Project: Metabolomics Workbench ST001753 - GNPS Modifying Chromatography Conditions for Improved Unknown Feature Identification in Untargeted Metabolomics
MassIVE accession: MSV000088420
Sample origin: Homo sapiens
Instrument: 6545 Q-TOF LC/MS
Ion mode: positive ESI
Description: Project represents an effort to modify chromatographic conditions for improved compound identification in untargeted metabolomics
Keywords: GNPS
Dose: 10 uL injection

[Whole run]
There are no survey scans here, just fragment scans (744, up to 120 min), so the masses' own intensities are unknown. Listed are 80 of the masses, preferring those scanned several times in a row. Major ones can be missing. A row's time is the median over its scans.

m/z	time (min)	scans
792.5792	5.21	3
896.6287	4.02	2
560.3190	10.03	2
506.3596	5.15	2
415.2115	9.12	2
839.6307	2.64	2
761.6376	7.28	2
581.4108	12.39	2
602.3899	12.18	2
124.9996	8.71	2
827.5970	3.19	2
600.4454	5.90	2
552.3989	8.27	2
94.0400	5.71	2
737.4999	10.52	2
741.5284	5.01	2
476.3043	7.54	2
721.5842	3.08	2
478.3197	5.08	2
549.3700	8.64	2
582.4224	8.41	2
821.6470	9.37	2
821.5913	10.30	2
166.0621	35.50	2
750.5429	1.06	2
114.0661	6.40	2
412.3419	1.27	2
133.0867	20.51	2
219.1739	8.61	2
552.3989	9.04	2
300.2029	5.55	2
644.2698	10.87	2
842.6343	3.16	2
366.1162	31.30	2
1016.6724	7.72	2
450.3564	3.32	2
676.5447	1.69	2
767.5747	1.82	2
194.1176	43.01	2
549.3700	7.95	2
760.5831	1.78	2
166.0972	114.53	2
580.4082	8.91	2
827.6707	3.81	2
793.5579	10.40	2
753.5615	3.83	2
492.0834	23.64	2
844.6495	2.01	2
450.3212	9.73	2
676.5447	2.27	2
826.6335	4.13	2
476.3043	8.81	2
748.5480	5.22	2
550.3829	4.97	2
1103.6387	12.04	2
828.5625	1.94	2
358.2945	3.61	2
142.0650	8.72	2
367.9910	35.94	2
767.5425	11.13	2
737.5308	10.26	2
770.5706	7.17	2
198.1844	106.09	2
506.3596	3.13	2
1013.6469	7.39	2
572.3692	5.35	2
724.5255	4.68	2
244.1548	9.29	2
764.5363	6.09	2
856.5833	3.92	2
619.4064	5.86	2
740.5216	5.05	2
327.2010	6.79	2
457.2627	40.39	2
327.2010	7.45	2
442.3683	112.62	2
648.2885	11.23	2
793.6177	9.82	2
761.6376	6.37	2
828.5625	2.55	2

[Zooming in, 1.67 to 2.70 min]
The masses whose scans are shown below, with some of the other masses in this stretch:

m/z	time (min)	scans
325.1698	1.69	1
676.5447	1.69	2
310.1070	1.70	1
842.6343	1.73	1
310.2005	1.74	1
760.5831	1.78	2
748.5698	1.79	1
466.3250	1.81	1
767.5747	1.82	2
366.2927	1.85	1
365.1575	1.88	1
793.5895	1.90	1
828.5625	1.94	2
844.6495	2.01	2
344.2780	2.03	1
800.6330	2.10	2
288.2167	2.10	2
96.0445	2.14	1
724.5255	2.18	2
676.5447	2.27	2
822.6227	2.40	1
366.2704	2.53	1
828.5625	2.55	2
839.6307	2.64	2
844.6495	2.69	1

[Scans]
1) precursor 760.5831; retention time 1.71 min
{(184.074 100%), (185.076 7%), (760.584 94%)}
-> Probably PC 34:1, C42H82NO8P, as [M+H]+. A better scan would help confirm this.

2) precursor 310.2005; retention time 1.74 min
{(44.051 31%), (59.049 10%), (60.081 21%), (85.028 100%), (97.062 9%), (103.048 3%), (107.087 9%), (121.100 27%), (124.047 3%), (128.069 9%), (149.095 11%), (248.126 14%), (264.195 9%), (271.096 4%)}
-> C17H28NO4+; most likely C17H27NO4 as [M+H]+. No structure assigned. Likely class: Fatty Acyls.
Peak formulas, by exact mass:
- m/z 264.195 C16H26NO2+ (loss of CH2O2)
- m/z 149.095 C10H13O+
- m/z 128.069 C6H10NO2+
- m/z 85.028 C4H5O2+
- m/z 60.081 C3H10N+
- m/z 59.049 C3H7O+
- m/z 44.051 C2H6N+

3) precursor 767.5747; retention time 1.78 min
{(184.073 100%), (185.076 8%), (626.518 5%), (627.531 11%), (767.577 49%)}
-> Ion formula probably C44H81NO7P+. The selected precursor is its M+1 isotope peak.

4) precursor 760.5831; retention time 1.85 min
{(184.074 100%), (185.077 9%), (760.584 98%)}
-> A weak lead: PC 34:1, C42H82NO8P, [M+H]+. A better scan would help confirm this.

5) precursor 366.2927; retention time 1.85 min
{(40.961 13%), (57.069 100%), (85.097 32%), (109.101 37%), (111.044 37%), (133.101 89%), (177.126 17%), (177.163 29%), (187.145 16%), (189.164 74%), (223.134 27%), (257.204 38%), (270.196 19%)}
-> By mass alone: 133.101 C10H13+, 109.101 C8H13+, 57.069 C4H9+.

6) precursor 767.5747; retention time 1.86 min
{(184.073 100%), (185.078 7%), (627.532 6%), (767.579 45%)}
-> Ion formula probably C44H81NO7P+. The selected precursor is its M+1 isotope peak.

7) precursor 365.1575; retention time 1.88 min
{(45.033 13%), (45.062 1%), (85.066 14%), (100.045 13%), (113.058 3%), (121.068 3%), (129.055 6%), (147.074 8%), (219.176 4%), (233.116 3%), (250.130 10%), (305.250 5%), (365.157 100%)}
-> Ion formula probably C14H30KO8+. This ion alone may not settle the call.

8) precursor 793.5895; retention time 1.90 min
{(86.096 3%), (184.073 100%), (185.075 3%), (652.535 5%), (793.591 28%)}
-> A weak lead: PC O-38:6, C46H82NO7P, [M+H]+. The selected precursor is its M+1 isotope peak.

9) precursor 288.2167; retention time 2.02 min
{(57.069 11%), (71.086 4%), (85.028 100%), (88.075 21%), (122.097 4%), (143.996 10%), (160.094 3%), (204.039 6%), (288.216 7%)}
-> Ion formula C15H30NO4+; adduct and structure open. Likely class: Fatty Acyls.
Peak formulas, by exact mass:
- m/z 288.216 precursor
- m/z 88.075 C4H10NO+
- m/z 85.028 C4H5O2+
- m/z 57.069 C4H9+

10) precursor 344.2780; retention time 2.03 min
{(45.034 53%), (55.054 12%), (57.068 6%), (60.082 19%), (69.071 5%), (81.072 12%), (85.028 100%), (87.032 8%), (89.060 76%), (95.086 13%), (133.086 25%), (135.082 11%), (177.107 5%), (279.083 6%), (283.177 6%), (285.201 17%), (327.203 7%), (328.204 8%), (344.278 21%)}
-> Ion formula C19H38NO4+; adduct and structure open. Likely class: Fatty Acyls.
Peak formulas, by exact mass:
- m/z 344.278 precursor
- m/z 95.086 C7H11+
- m/z 85.028 C4H5O2+
- m/z 60.082 C3H10N+
- m/z 55.054 C4H7+
- m/z 45.034 C2H5O+

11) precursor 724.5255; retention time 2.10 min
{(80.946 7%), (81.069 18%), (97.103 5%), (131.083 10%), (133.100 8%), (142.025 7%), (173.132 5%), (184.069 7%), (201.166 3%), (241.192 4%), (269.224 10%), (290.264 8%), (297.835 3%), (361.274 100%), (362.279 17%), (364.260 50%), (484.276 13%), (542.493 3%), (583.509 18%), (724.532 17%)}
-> Ion formula C41H75NO7P+; adduct and structure open. Likely class: Glycerophospholipids.
Peak formulas, by exact mass:
- m/z 724.532 precursor
- m/z 583.509 C39H67O3+
- m/z 364.260 C18H39NO4P+
- m/z 361.274 C23H37O3+
- m/z 269.224 C20H29+
- m/z 173.132 C13H17+
- m/z 142.025 C2H9NO4P+
- m/z 133.100 C10H13+
- m/z 81.069 C6H9+

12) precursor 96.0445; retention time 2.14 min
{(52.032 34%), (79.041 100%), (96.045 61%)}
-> C5H6NO+; most likely C5H5NO as [M+H]+. No structure assigned.
Chance of each structure for C5H5NO [M+H]+:
- Pyridine-N-oxide, [O-][n+]1ccccc1 (28%)
- none of these (72%)
Peak formulas, by exact mass:
- m/z 96.045 precursor
- m/z 79.041 C5H5N+•

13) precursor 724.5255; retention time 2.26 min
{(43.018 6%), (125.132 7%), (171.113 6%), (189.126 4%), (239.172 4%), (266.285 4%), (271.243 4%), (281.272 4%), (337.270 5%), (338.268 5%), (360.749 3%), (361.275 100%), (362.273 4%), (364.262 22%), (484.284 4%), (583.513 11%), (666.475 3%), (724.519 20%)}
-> C41H75NO7P+; most likely C41H74NO7P as [M+H]+. No structure assigned. Likely class: Glycerophospholipids.
Peak formulas, by exact mass:
- m/z 724.519 precursor
- m/z 361.275 C23H37O3+
- m/z 338.268 C20H36NO3+
- m/z 125.132 C9H17+
- m/z 43.018 C2H3O+

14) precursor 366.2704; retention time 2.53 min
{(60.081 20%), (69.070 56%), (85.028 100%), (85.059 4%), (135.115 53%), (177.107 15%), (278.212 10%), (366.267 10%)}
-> By mass alone: 85.028 C4H5O2+, 69.070 C5H9+, 60.081 C3H10N+. Commonly read as 85.028 (the acylcarnitine marker), though other structures fit.

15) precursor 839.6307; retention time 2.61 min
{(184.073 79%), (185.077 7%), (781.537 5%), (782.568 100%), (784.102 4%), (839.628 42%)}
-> C47H88N2O8P+; most likely C47H84NO8P as [M+NH4]+. No structure assigned.
Peak formulas, by exact mass:
- m/z 839.628 precursor
- m/z 782.568 C44H81NO8P+ (loss of C3H7N)

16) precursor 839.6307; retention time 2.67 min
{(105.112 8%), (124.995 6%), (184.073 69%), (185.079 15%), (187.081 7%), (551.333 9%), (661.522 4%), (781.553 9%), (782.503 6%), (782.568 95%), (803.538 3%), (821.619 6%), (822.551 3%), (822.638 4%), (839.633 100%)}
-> Ion formula probably C47H88N2O8P+.
Peak formulas, by exact mass:
- m/z 839.633 precursor
- m/z 821.619 C47H86N2O7P+ (loss of H2O)
- m/z 782.568 C44H81NO8P+ (loss of C3H7N)
- m/z 781.553 C43H78N2O8P+ (loss of C4H10)

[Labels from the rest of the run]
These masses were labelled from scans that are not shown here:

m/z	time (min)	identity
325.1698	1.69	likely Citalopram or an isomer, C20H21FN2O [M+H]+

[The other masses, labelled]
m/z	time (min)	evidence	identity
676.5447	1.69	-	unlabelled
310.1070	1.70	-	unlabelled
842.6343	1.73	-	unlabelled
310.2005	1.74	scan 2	probably C17H27NO4 [M+H]+
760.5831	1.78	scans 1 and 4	likely PC 34:1, C42H82NO8P [M+H]+
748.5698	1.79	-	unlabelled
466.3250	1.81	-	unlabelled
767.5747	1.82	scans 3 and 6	perhaps an isotope peak of C44H81NO7P+
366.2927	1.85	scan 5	unlabelled
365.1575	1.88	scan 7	tentatively C14H30KO8+
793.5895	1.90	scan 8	perhaps an isotope peak of C46H83NO7P+
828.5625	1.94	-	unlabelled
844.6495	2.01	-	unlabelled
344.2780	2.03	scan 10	C19H38NO4+
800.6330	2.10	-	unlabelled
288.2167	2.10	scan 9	C15H30NO4+
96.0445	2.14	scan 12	probably C5H5NO [M+H]+
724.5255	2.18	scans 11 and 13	probably C41H74NO7P [M+H]+
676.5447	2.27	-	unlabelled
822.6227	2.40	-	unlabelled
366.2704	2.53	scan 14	unlabelled
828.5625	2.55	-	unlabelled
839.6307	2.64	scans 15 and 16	probably C47H84NO8P [M+NH4]+
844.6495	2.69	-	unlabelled